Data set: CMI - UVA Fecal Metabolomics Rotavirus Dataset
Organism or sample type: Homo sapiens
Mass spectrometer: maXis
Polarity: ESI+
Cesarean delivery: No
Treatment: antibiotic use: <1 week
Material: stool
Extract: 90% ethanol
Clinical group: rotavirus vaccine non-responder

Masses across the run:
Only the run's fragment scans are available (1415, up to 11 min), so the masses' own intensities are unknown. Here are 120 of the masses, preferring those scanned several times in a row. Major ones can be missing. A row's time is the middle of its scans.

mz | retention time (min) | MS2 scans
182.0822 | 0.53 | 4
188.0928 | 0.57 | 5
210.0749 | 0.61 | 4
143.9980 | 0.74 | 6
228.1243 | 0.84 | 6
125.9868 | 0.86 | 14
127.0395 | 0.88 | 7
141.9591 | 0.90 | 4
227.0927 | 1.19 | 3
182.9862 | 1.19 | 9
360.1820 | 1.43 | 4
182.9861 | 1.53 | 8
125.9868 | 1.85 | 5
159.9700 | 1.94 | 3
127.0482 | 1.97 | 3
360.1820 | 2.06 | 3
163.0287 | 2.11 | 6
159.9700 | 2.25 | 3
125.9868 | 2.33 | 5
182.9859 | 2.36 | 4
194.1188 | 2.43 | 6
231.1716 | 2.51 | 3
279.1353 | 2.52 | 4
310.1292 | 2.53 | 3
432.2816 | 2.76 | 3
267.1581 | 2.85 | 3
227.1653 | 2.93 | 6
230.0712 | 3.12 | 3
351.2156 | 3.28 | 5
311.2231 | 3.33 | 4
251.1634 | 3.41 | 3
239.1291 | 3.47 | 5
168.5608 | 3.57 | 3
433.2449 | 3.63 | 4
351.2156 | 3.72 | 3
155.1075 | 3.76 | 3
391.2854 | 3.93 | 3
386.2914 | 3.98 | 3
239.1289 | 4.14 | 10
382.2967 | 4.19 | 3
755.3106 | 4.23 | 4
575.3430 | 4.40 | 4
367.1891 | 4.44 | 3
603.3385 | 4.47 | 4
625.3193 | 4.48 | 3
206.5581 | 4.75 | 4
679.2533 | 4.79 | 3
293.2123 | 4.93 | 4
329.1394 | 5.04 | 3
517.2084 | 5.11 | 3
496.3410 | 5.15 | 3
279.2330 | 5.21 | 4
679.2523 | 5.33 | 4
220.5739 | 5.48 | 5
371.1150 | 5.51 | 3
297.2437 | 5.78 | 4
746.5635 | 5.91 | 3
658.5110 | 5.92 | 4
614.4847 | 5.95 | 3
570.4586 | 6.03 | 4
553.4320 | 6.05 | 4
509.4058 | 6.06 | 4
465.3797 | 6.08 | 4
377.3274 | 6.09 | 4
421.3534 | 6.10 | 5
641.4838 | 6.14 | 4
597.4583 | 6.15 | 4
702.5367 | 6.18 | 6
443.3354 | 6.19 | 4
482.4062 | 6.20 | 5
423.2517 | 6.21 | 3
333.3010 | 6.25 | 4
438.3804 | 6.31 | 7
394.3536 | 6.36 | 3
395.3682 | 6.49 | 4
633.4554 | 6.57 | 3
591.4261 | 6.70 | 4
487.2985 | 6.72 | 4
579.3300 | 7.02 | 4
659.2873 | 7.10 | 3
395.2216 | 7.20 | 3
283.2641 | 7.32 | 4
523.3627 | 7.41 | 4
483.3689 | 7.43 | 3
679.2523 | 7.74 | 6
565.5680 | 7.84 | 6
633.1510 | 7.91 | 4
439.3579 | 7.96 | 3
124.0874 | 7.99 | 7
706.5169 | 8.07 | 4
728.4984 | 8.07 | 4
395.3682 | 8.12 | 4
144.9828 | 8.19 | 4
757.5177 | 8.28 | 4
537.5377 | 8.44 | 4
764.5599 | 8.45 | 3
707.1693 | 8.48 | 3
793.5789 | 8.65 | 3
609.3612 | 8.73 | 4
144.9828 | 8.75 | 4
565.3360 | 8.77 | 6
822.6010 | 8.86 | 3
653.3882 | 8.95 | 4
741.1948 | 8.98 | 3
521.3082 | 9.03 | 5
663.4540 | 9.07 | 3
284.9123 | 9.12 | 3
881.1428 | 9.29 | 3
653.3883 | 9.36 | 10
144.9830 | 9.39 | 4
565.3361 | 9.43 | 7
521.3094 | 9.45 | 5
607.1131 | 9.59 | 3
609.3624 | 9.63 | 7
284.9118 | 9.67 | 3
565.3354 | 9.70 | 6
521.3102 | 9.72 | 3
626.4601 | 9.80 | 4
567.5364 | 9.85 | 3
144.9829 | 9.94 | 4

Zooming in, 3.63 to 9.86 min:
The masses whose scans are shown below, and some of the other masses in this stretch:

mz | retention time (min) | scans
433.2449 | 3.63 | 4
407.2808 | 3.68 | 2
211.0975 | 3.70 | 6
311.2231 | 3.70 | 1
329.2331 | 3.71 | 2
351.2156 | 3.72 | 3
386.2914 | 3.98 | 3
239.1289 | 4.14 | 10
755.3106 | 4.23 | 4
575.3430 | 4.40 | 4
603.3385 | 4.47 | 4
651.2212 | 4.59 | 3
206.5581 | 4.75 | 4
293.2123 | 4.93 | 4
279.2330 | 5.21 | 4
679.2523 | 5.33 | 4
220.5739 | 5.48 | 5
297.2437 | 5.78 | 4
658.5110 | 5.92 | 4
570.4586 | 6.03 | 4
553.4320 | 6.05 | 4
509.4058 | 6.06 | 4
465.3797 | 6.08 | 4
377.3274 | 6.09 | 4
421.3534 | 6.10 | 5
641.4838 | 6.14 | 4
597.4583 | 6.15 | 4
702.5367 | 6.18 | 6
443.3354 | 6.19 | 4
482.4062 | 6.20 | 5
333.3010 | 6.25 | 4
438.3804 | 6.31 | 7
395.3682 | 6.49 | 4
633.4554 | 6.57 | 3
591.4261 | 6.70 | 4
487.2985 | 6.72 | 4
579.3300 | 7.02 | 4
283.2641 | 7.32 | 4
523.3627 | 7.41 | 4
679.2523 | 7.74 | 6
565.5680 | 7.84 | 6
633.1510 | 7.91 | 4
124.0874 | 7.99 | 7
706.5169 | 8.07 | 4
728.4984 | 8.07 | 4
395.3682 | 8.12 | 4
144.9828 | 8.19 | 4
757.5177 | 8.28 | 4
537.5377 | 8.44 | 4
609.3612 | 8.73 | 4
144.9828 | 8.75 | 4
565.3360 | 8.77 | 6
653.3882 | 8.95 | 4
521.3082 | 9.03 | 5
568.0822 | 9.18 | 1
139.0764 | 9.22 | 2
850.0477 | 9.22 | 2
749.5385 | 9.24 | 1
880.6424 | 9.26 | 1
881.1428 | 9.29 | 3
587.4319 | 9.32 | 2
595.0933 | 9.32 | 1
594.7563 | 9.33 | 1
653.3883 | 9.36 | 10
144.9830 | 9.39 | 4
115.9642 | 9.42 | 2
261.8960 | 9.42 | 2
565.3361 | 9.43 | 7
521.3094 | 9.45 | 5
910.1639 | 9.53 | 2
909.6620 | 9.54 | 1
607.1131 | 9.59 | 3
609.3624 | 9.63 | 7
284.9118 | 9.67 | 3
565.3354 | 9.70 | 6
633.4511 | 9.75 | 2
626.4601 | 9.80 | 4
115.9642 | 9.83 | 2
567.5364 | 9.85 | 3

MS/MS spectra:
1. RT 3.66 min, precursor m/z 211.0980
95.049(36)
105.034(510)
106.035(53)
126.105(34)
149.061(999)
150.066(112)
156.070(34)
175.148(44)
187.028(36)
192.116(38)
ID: Likely 2-(2-Hydroxyethoxy)ethyl benzoate, O=C(OCCOCCO)c1ccccc1 (C11H14O4, [M+H]+). Class: Benzene and substituted derivatives. This scan alone may not settle the call.
Ranked candidates for C11H14O4 [M+H]+:
2-(2-Hydroxyethoxy)ethyl benzoate, O=C(OCCOCCO)c1ccccc1 74%
not listed 26%
Fragment ions:
m/z 149.061 C9H9O2+ (C2H6O2 lost)
m/z 105.034 C7H5O+ benzoyl

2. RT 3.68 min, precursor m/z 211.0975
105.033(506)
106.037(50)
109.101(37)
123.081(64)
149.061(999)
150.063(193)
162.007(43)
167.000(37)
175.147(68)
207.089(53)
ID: Ion C11H15O4+, likely [M+H]+ of C11H14O4; structure open. This scan alone may not settle the call.
Ranked candidates for C11H14O4 [M+H]+:
2-(2-Hydroxyethoxy)ethyl benzoate, O=C(OCCOCCO)c1ccccc1 34%
2-(methoxymethoxy)ethyl benzoate, COCOCCOC(=O)c1ccccc1 17%
not listed 49%
Fragment ions:
m/z 149.061 C9H9O2+ (C2H6O2 lost)
m/z 123.081 C8H11O+ (C3H4O3 lost)
m/z 105.033 C7H5O+ (C4H10O3 lost)

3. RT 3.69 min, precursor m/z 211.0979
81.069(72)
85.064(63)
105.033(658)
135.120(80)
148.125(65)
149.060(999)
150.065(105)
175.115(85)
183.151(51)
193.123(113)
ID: The ion is C11H15O4+. This scan alone may not settle the call.
Ranked candidates for C11H14O4 [M+H]+:
2-(2-Hydroxyethoxy)ethyl benzoate, O=C(OCCOCCO)c1ccccc1 13%
not listed 87%
Fragment ions:
m/z 149.060 C9H9O2+ (C2H6O2 lost)
m/z 105.033 C7H5O+ (C4H10O3 lost)
m/z 85.064 C5H9O+ (C6H6O3 lost)

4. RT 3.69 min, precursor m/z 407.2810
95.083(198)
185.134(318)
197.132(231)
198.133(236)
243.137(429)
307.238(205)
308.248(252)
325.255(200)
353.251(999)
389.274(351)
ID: The ion is C24H39O5+.

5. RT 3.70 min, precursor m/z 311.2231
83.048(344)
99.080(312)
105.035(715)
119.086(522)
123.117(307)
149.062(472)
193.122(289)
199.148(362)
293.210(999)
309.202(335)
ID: Ion C18H31O4+, likely [M+H]+ of C18H30O4; structure open. Some main peaks are unassigned, so the spectrum may be mixed.

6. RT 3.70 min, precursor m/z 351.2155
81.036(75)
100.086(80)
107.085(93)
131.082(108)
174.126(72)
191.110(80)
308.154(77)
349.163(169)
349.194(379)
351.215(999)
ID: Ion formula probably C18H32NaO5+. Another ion of the same compound would help confirm this.

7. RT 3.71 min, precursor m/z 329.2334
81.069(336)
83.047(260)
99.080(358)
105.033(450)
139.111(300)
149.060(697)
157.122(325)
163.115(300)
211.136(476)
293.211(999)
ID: Ion formula probably C18H33O5+. This scan alone may not settle the call.
Ranked candidates for C18H32O5 [M+H]+:
CCCCCC1CCCCCC(O)CC(O)C(O)C=CC(=O)O1 9%
Gliomasolide E, CCCCCC1CCCC(O)CC(O)CC(O)CC=CC(=O)O1 5%
not listed 86%
Fragment ions:
m/z 293.211 C18H29O3+ (2 H2O lost)
m/z 157.122 C9H17O2+ (C9H16O3 lost)
m/z 149.060 C9H9O2+
m/z 105.033 C7H5O+
m/z 99.080 C6H11O+

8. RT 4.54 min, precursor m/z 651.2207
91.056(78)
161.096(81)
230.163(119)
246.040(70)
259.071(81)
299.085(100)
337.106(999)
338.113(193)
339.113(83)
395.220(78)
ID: Ion formula probably C36H36NaO10+. This scan alone may not settle the call.
Fragment ions:
m/z 161.096 C11H13O+
m/z 91.056 C7H7+

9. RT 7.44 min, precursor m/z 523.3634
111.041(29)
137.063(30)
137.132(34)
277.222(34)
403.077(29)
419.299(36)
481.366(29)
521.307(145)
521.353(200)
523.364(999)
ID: Ion formula probably C28H52NaO7+. Another ion of the same compound would help confirm this.

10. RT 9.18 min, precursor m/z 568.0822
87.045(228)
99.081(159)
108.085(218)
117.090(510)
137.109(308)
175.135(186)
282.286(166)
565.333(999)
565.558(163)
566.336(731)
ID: Small ions: 87.045 C4H7O2+.

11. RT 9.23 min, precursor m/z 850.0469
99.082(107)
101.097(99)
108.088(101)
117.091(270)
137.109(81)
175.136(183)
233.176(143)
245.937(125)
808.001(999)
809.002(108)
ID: Mass differences fit C3H6 to 808.001. Small ions: 137.109 C8H13N2+, 101.097 C6H13O+, 99.082 C6H11O+.

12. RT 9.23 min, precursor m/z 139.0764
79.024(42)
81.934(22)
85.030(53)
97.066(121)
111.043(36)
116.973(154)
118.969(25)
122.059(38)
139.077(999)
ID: Ion C8H11O2+, likely [M+H]+ of C8H10O2; structure open.

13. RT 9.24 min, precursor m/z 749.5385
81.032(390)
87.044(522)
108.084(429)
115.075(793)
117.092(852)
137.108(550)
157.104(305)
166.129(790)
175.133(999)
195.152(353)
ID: Small ions: 137.108 C8H13N2+, 117.092 C6H13O2+, 87.044 C4H7O2+.

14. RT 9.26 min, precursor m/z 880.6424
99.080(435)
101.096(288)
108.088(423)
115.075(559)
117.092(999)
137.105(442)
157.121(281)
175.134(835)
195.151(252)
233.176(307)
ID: Small ions: 117.092 C6H13O2+.

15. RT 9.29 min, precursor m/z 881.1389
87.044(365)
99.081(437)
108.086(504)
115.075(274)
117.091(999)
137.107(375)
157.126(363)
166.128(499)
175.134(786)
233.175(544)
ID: Small ions: 137.107 C8H13N2+, 87.044 C4H7O2+.

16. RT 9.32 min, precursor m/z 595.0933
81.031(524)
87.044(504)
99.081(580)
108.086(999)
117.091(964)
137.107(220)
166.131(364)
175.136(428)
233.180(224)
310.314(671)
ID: Small ions: 137.107 C8H13N2+, 87.044 C4H7O2+.

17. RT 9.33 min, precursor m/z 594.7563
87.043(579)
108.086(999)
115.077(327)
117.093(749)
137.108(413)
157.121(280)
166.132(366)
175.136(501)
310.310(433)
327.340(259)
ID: Small ions: 137.108 C8H13N2+, 115.077 C6H11O2+, 87.043 C4H7O2+.

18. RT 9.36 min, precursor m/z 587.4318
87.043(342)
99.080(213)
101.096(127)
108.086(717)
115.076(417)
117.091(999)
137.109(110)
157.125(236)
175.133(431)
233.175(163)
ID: Ion formula probably C36H59O6+. This scan alone may not settle the call.
Fragment ions:
m/z 233.175 C12H25O4+
m/z 175.133 C9H19O3+
m/z 117.091 C6H13O2+
m/z 115.076 C6H11O2+
m/z 101.096 C6H13O+
m/z 99.080 C6H11O+

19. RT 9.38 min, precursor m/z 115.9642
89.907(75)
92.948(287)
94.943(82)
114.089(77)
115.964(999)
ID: Reads as inorganic or metal-containing ion. This scan alone may not settle the call.

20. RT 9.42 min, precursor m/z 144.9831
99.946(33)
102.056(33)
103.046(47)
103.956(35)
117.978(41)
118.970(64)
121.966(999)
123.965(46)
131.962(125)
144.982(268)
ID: Reads as inorganic or metal-containing ion.

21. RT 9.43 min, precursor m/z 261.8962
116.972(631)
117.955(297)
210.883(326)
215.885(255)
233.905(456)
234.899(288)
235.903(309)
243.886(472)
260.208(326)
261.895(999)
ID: Ion formula probably C4H2BrNNaO6+. Some main peaks are unassigned, so the spectrum may be mixed.

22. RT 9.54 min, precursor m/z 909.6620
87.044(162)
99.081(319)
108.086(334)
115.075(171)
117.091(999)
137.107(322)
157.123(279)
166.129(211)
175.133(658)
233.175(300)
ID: Small ions: 87.044 C4H7O2+.

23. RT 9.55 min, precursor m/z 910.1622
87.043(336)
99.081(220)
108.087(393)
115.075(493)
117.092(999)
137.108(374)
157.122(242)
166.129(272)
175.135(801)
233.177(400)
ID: Small ions: 137.108 C8H13N2+, 87.043 C4H7O2+.

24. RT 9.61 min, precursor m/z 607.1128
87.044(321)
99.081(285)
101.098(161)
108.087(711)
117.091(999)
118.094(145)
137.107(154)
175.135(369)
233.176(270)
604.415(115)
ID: Small ions: 87.044 C4H7O2+.

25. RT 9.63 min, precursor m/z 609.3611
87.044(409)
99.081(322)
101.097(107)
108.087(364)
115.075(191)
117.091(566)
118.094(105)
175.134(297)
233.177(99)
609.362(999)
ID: Small ions: 101.097 C6H13O+, 87.044 C4H7O2+.

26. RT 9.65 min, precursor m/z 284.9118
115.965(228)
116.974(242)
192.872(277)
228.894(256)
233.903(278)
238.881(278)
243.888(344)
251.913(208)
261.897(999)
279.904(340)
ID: Reads as inorganic or metal-containing ion. This scan alone may not settle the call.

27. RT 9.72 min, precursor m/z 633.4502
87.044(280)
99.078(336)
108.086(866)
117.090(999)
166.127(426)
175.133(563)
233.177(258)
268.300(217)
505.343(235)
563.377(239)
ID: Small ions: 87.044 C4H7O2+.

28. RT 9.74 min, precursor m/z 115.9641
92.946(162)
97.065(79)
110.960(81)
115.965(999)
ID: Reads as inorganic or metal-containing ion. This scan alone may not settle the call.

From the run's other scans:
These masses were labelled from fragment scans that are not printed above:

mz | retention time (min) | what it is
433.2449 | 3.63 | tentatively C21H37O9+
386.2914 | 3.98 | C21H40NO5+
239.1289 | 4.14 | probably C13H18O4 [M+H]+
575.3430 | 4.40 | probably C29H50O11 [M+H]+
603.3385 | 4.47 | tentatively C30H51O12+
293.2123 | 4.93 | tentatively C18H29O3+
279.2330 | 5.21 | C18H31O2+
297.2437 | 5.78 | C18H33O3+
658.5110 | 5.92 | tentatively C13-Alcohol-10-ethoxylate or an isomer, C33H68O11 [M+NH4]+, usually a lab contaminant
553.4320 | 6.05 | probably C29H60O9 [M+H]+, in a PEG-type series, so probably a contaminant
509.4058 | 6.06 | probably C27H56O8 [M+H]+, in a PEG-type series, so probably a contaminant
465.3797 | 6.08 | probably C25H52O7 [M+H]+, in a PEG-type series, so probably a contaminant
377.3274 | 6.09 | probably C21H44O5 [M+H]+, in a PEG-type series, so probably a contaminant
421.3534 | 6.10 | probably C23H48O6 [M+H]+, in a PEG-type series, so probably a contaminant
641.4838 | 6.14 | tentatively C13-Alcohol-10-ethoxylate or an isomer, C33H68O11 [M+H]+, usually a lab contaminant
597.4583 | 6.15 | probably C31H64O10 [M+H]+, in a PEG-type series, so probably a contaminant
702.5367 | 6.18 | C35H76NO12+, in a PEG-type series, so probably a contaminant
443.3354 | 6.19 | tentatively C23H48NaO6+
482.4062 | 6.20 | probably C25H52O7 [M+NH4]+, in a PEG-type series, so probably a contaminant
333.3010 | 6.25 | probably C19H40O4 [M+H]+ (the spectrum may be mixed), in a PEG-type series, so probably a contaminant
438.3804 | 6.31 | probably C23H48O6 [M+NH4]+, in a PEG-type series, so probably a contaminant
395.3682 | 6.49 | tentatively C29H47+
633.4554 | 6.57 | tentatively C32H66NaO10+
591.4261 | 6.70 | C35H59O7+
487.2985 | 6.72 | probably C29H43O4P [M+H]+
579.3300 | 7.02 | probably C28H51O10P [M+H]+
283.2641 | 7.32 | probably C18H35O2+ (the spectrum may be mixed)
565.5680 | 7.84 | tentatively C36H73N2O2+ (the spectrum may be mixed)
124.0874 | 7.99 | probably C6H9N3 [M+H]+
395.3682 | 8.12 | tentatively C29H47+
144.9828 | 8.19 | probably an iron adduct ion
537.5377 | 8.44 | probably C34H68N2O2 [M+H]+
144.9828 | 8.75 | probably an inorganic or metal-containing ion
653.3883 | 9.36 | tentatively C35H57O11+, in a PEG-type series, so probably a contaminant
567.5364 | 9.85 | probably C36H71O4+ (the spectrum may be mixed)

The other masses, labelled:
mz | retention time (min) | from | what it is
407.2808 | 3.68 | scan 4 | probably C24H39O5+
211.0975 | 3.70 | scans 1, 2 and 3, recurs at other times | likely 2-(2-Hydroxyethoxy)ethyl benzoate, C11H14O4 [M+H]+, usually a lab contaminant (perhaps background, or a peak's tail)
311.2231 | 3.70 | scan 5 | probably C18H30O4 [M+H]+ (the spectrum may be mixed)
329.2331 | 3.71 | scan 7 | tentatively C18H33O5+
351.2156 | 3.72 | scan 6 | tentatively C18H32NaO5+
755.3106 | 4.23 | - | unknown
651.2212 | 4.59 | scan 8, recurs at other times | tentatively C36H36NaO10+ (perhaps background, or a peak's tail)
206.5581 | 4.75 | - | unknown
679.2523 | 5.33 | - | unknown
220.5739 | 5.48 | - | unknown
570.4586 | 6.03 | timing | probably [M+NH4]+ of the molecule that gives 553.4320 (C29H60O9), in a PEG-type series, so probably a contaminant
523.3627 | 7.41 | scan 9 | tentatively C28H52NaO7+
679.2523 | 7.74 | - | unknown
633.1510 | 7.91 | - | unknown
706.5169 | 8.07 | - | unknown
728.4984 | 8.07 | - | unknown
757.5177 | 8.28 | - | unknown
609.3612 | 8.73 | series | probably a PEG-type polymer or detergent, one of a series with steps of C2H4O
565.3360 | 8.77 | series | probably a PEG-type polymer or detergent, one of a series with steps of C2H4O
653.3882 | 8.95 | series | probably a PEG-type polymer or detergent, one of a series with steps of C2H4O
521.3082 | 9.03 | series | probably a PEG-type polymer or detergent, one of a series with steps of C2H4O
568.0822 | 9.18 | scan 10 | unknown
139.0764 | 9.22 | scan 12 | probably C8H10O2 [M+H]+
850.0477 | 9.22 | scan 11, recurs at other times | unknown (perhaps background, or a peak's tail)
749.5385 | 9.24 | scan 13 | unknown
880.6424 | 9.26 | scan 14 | unknown
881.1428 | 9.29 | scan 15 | unknown
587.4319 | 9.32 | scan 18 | tentatively C36H59O6+
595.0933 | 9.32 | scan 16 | unknown
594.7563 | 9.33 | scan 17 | unknown
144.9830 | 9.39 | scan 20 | probably an inorganic or metal-containing ion
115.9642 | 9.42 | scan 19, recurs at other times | probably an inorganic or metal-containing ion (perhaps background, or a peak's tail)
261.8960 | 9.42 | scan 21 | tentatively C4H2BrNNaO6+ (the spectrum may be mixed)
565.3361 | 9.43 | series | probably a PEG-type polymer or detergent, one of a series with steps of C2H4O
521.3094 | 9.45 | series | probably a PEG-type polymer or detergent, one of a series with steps of C2H4O
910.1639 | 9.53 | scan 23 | unknown
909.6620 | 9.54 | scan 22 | unknown
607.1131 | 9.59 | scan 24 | unknown
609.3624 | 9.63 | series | probably a PEG-type polymer or detergent, one of a series with steps of C2H4O
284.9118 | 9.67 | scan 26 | probably an inorganic or metal-containing ion
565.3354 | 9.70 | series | probably a PEG-type polymer or detergent, one of a series with steps of C2H4O
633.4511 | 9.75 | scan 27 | unknown
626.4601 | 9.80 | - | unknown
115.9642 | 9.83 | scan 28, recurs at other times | probably an inorganic or metal-containing ion (perhaps background, or a peak's tail)

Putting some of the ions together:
- At 6.05 min, 2 masses probably come from one molecule, C29H60O9, in a PEG-type series, so probably a contaminant: 553.4320 [M+H]+ and 570.4586 [M+NH4]+.